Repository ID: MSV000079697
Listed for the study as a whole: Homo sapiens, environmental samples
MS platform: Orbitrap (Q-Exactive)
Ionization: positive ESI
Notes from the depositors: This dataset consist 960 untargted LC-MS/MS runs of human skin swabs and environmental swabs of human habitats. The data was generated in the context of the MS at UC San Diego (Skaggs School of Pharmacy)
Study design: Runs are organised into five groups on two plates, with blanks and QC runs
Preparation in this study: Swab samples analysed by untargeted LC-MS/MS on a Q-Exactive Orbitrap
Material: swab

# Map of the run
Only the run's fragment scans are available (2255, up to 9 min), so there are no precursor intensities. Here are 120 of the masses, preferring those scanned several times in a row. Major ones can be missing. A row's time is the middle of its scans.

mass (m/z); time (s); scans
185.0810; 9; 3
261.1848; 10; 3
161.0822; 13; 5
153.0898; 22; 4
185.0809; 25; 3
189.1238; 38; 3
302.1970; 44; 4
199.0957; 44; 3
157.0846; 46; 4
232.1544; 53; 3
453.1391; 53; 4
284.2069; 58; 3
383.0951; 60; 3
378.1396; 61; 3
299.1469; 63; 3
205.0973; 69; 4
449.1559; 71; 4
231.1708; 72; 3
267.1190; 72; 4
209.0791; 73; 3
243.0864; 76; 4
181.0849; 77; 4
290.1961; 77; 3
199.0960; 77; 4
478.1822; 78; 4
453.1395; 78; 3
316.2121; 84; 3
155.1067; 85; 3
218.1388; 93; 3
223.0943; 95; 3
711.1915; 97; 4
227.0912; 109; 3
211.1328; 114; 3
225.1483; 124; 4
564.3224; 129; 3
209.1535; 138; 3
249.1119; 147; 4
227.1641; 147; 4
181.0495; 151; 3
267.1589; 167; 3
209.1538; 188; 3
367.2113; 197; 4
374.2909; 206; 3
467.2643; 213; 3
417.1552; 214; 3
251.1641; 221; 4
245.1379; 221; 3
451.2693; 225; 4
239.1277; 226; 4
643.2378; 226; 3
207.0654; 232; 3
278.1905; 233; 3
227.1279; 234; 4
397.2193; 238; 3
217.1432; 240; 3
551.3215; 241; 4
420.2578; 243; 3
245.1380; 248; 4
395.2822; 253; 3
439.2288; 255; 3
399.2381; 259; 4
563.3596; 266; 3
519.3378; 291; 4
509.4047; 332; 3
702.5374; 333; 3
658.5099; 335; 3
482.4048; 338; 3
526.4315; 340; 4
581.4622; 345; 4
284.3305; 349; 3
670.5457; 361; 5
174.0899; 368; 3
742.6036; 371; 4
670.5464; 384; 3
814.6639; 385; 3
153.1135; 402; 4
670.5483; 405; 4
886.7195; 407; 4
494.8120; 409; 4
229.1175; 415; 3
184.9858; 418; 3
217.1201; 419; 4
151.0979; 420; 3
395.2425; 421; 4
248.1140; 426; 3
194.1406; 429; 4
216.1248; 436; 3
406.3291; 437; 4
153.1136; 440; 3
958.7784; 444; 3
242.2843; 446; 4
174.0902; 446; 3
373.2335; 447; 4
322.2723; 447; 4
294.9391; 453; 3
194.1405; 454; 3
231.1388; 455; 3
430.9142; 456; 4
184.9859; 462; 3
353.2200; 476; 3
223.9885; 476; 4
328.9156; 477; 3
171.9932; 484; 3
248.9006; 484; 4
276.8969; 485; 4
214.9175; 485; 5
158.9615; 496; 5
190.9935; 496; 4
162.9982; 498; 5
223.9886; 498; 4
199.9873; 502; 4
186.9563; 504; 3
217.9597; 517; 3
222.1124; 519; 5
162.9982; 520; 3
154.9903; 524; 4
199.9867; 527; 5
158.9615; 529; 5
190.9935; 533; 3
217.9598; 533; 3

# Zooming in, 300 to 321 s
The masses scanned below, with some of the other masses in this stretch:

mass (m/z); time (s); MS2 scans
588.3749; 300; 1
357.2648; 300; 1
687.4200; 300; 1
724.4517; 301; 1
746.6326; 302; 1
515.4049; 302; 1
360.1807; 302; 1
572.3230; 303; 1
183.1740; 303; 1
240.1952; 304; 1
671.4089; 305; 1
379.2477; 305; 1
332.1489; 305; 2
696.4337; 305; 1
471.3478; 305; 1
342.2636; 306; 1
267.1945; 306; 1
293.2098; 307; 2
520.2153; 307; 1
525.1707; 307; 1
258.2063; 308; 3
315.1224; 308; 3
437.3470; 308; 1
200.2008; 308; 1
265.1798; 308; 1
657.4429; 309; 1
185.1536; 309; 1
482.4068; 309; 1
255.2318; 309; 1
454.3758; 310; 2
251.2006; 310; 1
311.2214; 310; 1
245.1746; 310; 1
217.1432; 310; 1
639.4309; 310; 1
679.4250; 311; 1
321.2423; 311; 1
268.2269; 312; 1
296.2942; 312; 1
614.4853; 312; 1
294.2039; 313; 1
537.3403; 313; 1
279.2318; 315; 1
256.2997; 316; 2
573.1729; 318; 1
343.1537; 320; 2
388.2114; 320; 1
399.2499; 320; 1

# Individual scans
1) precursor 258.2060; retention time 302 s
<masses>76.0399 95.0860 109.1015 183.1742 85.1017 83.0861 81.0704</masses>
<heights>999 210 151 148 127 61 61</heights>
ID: Formula C14H27NO3, ion [M+H]+. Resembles N-Lauroylglycine (CCCCCCCCCCCC(=O)NCC(=O)O) but not peak for peak; possibly an isomer. Branching and double-bond position are not determined by this spectrum.
Peak assignments:
- 183.1742 = C12H23O+
- 109.1015 = C8H13+
- 95.0860 = C7H11+
- 85.1017 = C6H13+
- 83.0861 = C6H11+
- 81.0704 = C6H9+
- 76.0399 = C2H6NO2+

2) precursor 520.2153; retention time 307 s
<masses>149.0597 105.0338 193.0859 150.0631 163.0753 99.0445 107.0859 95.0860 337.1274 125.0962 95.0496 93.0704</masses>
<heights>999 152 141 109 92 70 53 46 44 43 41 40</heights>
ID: Likely formula C26H30O10 ([M+NH4]+, ion C26H34NO10+).
Peak assignments:
- 193.0859 = C11H13O3+
- 163.0753 = C10H11O2+
- 149.0597 = C9H9O2+
- 125.0962 = C8H13O+
- 107.0859 = C8H11+
- 105.0338 = C7H5O+
- 99.0445 = C5H7O2+
- 95.0860 = C7H11+
- 95.0496 = C6H7O+
- 93.0704 = C7H9+
Possible structures for C26H30O10 [M+NH4]+ (probability):
- 23% O=C(CCC(=O)OCCOCCOC(=O)c1ccccc1)OCCOCCOC(=O)c1ccccc1 (in silico)
- 77% none of these

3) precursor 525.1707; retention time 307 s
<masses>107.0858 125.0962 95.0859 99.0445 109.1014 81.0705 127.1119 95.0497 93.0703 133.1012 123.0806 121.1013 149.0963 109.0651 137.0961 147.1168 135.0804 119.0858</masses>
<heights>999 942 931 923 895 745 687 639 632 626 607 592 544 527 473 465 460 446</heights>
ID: Comes out with scan 2, and the two masses fit one molecule, C26H30O10, as [M+NH4]+ there and [M+Na]+ here. That would make the ion C26H30NaO10+.
Peak assignments:
- 149.0963 = C10H13O+
- 147.1168 = C11H15+
- 137.0961 = C9H13O+
- 135.0804 = C9H11O+
- 133.1012 = C10H13+
- 127.1119 = C8H15O+
- 125.0962 = C8H13O+
- 123.0806 = C8H11O+
- 121.1013 = C9H13+
- 119.0858 = C9H11+
- 109.1014 = C8H13+
- 109.0651 = C7H9O+
- 107.0858 = C8H11+
- 99.0445 = C5H7O2+
- 95.0859 = C7H11+
- 95.0497 = C6H7O+
- 93.0703 = C7H9+
- 81.0705 = C6H9+

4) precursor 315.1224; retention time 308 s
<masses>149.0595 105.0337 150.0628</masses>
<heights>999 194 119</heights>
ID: Likely Diethylene glycol dibenzoate, O=C(OCCOCCOC(=O)c1ccccc1)c1ccccc1 or a close isomer (C18H18O5, [M+H]+).
Peak assignments:
- 149.0595 = C9H9O2+
- 105.0337 = C7H5O+
Possible structures for C18H18O5 [M+H]+ (probability):
- 42% Diethylene glycol dibenzoate, O=C(OCCOCCOC(=O)c1ccccc1)c1ccccc1
- 58% none of these

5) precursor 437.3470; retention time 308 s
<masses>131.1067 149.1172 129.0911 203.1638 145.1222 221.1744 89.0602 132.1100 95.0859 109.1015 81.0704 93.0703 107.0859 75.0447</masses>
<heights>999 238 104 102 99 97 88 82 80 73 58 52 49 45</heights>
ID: Likely formula C23H48O7 ([M+H]+, ion C23H49O7+). A better scan would help confirm this.
Peak assignments:
- 221.1744 = C11H25O4+
- 203.1638 = C11H23O3+
- 149.1172 = C7H17O3+
- 145.1222 = C8H17O2+
- 131.1067 = C7H15O2+
- 129.0911 = C7H13O2+
- 109.1015 = C8H13+
- 107.0859 = C8H11+
- 95.0859 = C7H11+
- 93.0703 = C7H9+
- 89.0602 = C4H9O2+
- 81.0704 = C6H9+
- 75.0447 = C3H7O2+
Possible structures for C23H48O7 [M+H]+ (probability):
- 47% CCCCCCCCCCCOCCOCCOCCOCCOCCOCCO
- 53% none of these

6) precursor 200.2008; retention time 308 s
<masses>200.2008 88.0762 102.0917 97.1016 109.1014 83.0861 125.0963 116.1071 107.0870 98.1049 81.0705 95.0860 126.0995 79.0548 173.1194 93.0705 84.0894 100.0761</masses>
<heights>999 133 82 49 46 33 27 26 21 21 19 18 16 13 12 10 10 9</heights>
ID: Likely Dodecanamide, CCCCCCCCCCCC(N)=O or a close isomer (C12H25NO, [M+H]+).
Peak assignments:
- 200.2008 = C12H26NO+ precursor
- 116.1071 = C6H14NO+
- 109.1014 = C8H13+
- 102.0917 = C5H12NO+
- 100.0761 = C5H10NO+
- 97.1016 = C7H13+
- 95.0860 = C7H11+
- 93.0705 = C7H9+
- 88.0762 = C4H10NO+
- 83.0861 = C6H11+
- 81.0705 = C6H9+
- 79.0548 = C6H7+

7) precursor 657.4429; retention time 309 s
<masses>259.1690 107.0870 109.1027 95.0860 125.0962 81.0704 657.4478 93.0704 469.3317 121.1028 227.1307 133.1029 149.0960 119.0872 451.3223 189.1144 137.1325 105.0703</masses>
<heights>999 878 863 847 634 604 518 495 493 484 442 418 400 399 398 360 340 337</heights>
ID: By mass alone: 149.0960 C10H13O+, 137.1325 C10H17+, 125.0962 C8H13O+, 105.0703 C8H9+, 95.0860 C7H11+, 93.0704 C7H9+, 81.0704 C6H9+.

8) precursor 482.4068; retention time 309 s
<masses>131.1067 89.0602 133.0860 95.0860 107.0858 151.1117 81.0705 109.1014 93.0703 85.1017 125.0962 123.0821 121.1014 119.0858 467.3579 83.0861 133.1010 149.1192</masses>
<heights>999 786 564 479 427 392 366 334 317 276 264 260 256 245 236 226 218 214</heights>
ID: By mass alone: 151.1117 C10H15O+, 133.1010 C10H13+, 133.0860 C6H13O3+, 131.1067 C7H15O2+, 125.0962 C8H13O+, 121.1014 C9H13+, 119.0858 C9H11+, 109.1014 C8H13+, 107.0858 C8H11+, 95.0860 C7H11+, 93.0703 C7H9+, 89.0602 C4H9O2+, 85.1017 C6H13+, 83.0861 C6H11+, 81.0705 C6H9+. Commonly read as 133.0860 (polyethylene glycol unit), 89.0602 (polyethylene glycol unit), though other structures fit.

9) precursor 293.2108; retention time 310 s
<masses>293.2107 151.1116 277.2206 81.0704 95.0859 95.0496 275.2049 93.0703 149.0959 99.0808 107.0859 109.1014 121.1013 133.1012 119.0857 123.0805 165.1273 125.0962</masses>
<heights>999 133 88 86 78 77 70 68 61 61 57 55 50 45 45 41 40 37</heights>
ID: Composition C18H29O3+; not identified further.
Peak assignments:
- 293.2107 = C18H29O3+ precursor
- 165.1273 = C11H17O+
- 151.1116 = C10H15O+
- 149.0959 = C10H13O+
- 133.1012 = C10H13+
- 125.0962 = C8H13O+
- 123.0805 = C8H11O+
- 121.1013 = C9H13+
- 119.0857 = C9H11+
- 109.1014 = C8H13+
- 107.0859 = C8H11+
- 99.0808 = C6H11O+
- 95.0859 = C7H11+
- 95.0496 = C6H7O+
- 93.0703 = C7H9+
- 81.0704 = C6H9+

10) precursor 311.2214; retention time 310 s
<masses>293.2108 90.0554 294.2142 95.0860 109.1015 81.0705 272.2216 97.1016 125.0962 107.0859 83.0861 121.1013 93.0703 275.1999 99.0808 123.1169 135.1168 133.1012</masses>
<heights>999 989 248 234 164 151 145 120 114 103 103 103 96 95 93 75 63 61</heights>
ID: Composition C18H31O4+; not identified further.
Peak assignments:
- 293.2108 = C18H29O3+
- 135.1168 = C10H15+
- 133.1012 = C10H13+
- 125.0962 = C8H13O+
- 123.1169 = C9H15+
- 121.1013 = C9H13+
- 109.1015 = C8H13+
- 107.0859 = C8H11+
- 99.0808 = C6H11O+
- 97.1016 = C7H13+
- 95.0860 = C7H11+
- 93.0703 = C7H9+
- 83.0861 = C6H11+
- 81.0705 = C6H9+

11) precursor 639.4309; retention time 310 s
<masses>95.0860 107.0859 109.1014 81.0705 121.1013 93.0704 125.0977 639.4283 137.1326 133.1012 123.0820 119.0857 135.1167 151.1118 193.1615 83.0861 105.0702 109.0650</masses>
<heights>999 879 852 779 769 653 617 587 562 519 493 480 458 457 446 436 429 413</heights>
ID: Ranked ion formulas (unconfirmed): C32H63O12+ 0.79; C45H55N2O+ 0.17. If right, neutral C32H62O12, [M+H]+. If C32H63O12+: peaks explained: 151.1118 C10H15O+, 137.1326 C10H17+, 135.1167 C10H15+, 133.1012 C10H13+, 121.1013 C9H13+, 119.0857 C9H11+, 109.1014 C8H13+, 109.0650 C7H9O+, 107.0859 C8H11+, 105.0702 C8H9+, 95.0860 C7H11+, 93.0704 C7H9+, 83.0861 C6H11+, 81.0705 C6H9+.

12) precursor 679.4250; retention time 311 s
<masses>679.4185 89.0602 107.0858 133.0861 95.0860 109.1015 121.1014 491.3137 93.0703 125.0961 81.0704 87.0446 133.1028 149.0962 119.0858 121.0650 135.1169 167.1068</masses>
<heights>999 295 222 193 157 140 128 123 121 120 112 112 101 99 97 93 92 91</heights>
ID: By mass alone: 149.0962 C10H13O+, 135.1169 C10H15+, 133.0861 C6H13O3+, 125.0961 C8H13O+, 121.1014 C9H13+, 121.0650 C8H9O+, 119.0858 C9H11+, 109.1015 C8H13+, 107.0858 C8H11+, 95.0860 C7H11+, 93.0703 C7H9+, 89.0602 C4H9O2+, 87.0446 C4H7O2+, 81.0704 C6H9+. Commonly read as 133.0861 (polyethylene glycol unit), 89.0602 (polyethylene glycol unit), though other structures fit.

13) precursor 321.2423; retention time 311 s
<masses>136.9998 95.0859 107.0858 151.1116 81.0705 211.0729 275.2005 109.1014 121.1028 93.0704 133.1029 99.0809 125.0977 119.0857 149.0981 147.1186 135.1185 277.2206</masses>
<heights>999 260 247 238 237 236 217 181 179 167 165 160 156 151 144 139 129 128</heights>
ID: Composition C20H33O3+; not identified further. A better scan would help confirm this. Some main peaks are unassigned, so the spectrum may be mixed.

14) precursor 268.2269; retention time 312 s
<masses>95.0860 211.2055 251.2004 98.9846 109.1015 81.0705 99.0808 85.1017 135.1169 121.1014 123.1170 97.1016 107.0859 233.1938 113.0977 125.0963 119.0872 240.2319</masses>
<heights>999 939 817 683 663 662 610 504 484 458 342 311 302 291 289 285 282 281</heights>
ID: Tentative composition C16H30NO2+.
Peak assignments:
- 251.2004 = C16H27O2+
- 240.2319 = C15H30NO+
- 211.2055 = C14H27O+
- 135.1169 = C10H15+
- 125.0963 = C8H13O+
- 123.1170 = C9H15+
- 121.1014 = C9H13+
- 109.1015 = C8H13+
- 107.0859 = C8H11+
- 99.0808 = C6H11O+
- 97.1016 = C7H13+
- 95.0860 = C7H11+
- 85.1017 = C6H13+
- 81.0705 = C6H9+

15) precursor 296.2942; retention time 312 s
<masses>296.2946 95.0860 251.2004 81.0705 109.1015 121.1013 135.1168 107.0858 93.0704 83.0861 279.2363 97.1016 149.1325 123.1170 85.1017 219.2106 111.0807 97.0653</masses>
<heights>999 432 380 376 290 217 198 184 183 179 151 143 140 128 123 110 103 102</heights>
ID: Tentative composition C19H38NO+. A better scan would help confirm this.
Peak assignments:
- 296.2946 = C19H38NO+ precursor
- 219.2106 = C16H27+
- 149.1325 = C11H17+
- 135.1168 = C10H15+
- 123.1170 = C9H15+
- 121.1013 = C9H13+
- 111.0807 = C7H11O+
- 109.1015 = C8H13+
- 107.0858 = C8H11+
- 97.1016 = C7H13+
- 97.0653 = C6H9O+
- 95.0860 = C7H11+
- 93.0704 = C7H9+
- 85.1017 = C6H13+
- 83.0861 = C6H11+
- 81.0705 = C6H9+

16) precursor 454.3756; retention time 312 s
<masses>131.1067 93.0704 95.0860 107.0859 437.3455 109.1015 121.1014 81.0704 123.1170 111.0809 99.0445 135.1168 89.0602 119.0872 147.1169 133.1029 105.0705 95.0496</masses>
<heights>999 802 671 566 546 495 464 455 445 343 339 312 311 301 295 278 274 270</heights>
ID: Tentative composition C23H52NO7+. A better scan would help confirm this.
Peak assignments:
- 147.1169 = C11H15+
- 135.1168 = C10H15+
- 131.1067 = C7H15O2+
- 123.1170 = C9H15+
- 121.1014 = C9H13+
- 111.0809 = C7H11O+
- 109.1015 = C8H13+
- 107.0859 = C8H11+
- 105.0705 = C8H9+
- 99.0445 = C5H7O2+
- 95.0860 = C7H11+
- 95.0496 = C6H7O+
- 93.0704 = C7H9+
- 89.0602 = C4H9O2+
- 81.0704 = C6H9+

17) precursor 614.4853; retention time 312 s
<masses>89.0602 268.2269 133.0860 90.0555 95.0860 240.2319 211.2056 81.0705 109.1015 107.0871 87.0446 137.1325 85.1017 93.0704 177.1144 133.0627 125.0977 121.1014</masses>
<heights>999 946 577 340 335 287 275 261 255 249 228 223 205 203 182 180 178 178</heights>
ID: Tentative composition C31H68NO10+. A better scan would help confirm this.
Peak assignments:
- 268.2269 = C16H30NO2+
- 240.2319 = C15H30NO+
- 211.2056 = C14H27O+
- 177.1144 = C11H15NO+•
- 137.1325 = C10H17+
- 133.0860 = C6H13O3+
- 121.1014 = C9H13+
- 109.1015 = C8H13+
- 95.0860 = C7H11+
- 93.0704 = C7H9+
- 89.0602 = C4H9O2+
- 87.0446 = C4H7O2+
- 85.1017 = C6H13+
- 81.0705 = C6H9+

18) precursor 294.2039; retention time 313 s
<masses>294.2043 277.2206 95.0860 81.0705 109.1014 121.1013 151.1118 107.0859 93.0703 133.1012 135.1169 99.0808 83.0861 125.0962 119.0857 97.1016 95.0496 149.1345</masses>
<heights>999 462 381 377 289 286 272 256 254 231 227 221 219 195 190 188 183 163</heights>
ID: Likely formula C15H29NO3 ([M+Na]+, ion C15H29NNaO3+).
Peak assignments:
- 294.2043 = C15H29NNaO3+ precursor
- 151.1118 = C10H15O+
- 135.1169 = C10H15+
- 133.1012 = C10H13+
- 125.0962 = C8H13O+
- 121.1013 = C9H13+
- 119.0857 = C9H11+
- 109.1014 = C8H13+
- 107.0859 = C8H11+
- 99.0808 = C6H11O+
- 97.1016 = C7H13+
- 95.0860 = C7H11+
- 95.0496 = C6H7O+
- 93.0703 = C7H9+
- 83.0861 = C6H11+
- 81.0705 = C6H9+

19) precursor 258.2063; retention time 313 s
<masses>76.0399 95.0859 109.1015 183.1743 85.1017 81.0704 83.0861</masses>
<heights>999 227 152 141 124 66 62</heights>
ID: Tentative: N-Lauroylglycine (C14H27NO3, [M+H]+), C(=O)(CCCCCCCCCCC)NCC(=O)O, or a close isomer. The spectrum does not place double bonds or branches.
Peak assignments:
- 183.1743 = C12H23O+
- 109.1015 = C8H13+
- 95.0859 = C7H11+
- 85.1017 = C6H13+
- 83.0861 = C6H11+
- 81.0704 = C6H9+
- 76.0399 = C2H6NO2+

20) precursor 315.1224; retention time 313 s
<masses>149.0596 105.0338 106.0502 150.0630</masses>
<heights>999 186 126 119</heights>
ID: Likely Diethylene glycol dibenzoate, O=C(OCCOCCOC(=O)c1ccccc1)c1ccccc1 or a close isomer (C18H18O5, [M+H]+).
Peak assignments:
- 149.0596 = C9H9O2+
- 105.0338 = C7H5O+
Possible structures for C18H18O5 [M+H]+ (probability):
- 42% Diethylene glycol dibenzoate, O=C(OCCOCCOC(=O)c1ccccc1)c1ccccc1
- 58% none of these

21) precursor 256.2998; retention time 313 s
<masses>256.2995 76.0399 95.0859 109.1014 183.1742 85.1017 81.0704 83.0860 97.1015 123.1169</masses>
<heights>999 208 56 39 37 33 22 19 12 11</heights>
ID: Composition C17H38N+; not identified further.

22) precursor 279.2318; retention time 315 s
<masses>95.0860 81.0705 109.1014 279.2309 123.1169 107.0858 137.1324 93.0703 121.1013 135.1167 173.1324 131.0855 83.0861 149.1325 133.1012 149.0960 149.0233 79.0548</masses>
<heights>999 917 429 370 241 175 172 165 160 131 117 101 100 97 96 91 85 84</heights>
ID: Probably FA 18:3, C18H30O2, as [M+H]+.
Peak assignments:
- 279.2309 = C18H31O2+ precursor
- 149.1325 = C11H17+
- 149.0960 = C10H13O+
- 137.1324 = C10H17+
- 135.1167 = C10H15+
- 133.1012 = C10H13+
- 131.0855 = C10H11+
- 123.1169 = C9H15+
- 121.1013 = C9H13+
- 109.1014 = C8H13+
- 107.0858 = C8H11+
- 95.0860 = C7H11+
- 93.0703 = C7H9+
- 83.0861 = C6H11+
- 81.0705 = C6H9+
- 79.0548 = C6H7+

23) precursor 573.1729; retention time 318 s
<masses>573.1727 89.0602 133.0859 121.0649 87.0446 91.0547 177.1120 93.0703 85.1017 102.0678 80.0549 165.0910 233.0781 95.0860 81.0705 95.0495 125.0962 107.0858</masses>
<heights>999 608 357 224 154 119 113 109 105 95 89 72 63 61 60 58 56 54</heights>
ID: Likely formula C30H30O10 ([M+Na]+, ion C30H30NaO10+). This ion alone may not settle the call.
Peak assignments:
- 573.1727 = C30H30NaO10+ precursor
- 233.0781 = C11H14NaO4+
- 177.1120 = C8H17O4+
- 165.0910 = C10H13O2+
- 133.0859 = C6H13O3+
- 125.0962 = C8H13O+
- 121.0649 = C8H9O+
- 107.0858 = C8H11+
- 95.0860 = C7H11+
- 95.0495 = C6H7O+
- 93.0703 = C7H9+
- 91.0547 = C7H7+
- 89.0602 = C4H9O2+
- 87.0446 = C4H7O2+
- 85.1017 = C6H13+
- 81.0705 = C6H9+

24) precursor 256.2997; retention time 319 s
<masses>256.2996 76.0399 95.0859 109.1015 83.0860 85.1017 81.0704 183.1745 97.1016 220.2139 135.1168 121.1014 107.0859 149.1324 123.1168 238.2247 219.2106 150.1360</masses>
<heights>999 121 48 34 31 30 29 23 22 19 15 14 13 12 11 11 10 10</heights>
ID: Composition C17H38N+; not identified further.

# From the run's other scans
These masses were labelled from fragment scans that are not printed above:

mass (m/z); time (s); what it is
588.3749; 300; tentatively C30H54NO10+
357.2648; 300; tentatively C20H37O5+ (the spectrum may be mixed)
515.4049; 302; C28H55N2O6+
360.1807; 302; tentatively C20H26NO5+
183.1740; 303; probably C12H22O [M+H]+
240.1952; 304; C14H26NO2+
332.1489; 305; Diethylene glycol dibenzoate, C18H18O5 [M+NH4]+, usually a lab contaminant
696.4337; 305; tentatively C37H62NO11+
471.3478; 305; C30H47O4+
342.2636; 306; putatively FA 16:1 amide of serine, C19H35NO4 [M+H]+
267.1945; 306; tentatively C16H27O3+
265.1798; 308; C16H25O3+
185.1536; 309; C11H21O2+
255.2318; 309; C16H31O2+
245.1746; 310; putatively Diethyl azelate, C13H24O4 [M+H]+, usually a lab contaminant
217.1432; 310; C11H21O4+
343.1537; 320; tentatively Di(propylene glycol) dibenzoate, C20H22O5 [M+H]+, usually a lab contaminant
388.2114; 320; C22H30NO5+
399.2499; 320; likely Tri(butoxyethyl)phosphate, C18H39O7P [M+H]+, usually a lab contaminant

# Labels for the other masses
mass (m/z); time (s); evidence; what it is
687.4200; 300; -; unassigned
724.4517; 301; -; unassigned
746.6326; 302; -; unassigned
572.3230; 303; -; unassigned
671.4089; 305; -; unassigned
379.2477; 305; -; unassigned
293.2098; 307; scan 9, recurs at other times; C18H29O3+ (perhaps background, or a peak's tail)
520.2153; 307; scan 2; probably C26H30O10 [M+NH4]+
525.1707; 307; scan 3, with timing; probably [M+Na]+ of the molecule that gives 520.2153 (C26H30O10)
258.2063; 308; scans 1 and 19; tentatively N-Lauroylglycine or an isomer, C14H27NO3 [M+H]+
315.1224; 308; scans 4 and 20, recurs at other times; likely Diethylene glycol dibenzoate or an isomer, C18H18O5 [M+H]+, usually a lab contaminant (perhaps background, or a peak's tail)
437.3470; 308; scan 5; probably C23H48O7 [M+H]+
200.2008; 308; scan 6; likely Dodecanamide or an isomer, C12H25NO [M+H]+, usually a lab contaminant
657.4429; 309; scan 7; unassigned
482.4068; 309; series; likely an ethoxylated polymer, one of a series with steps of C2H4O
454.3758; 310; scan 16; tentatively C23H52NO7+
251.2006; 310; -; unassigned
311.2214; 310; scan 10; C18H31O4+
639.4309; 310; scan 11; unassigned
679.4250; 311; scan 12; unassigned
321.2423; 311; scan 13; probably C20H33O3+ (the spectrum may be mixed)
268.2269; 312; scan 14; tentatively C16H30NO2+
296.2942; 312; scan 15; tentatively C19H38NO+
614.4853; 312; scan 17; tentatively C31H68NO10+
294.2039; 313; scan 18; probably C15H29NO3 [M+Na]+
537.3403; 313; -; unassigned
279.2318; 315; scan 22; likely FA 18:3, C18H30O2 [M+H]+
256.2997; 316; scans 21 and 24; probably C17H38N+
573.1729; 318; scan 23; probably C30H30O10 [M+Na]+

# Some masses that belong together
- At 307 s, 2 masses probably come from one molecule, C26H30O10: 520.2153 [M+NH4]+ and 525.1707 [M+Na]+.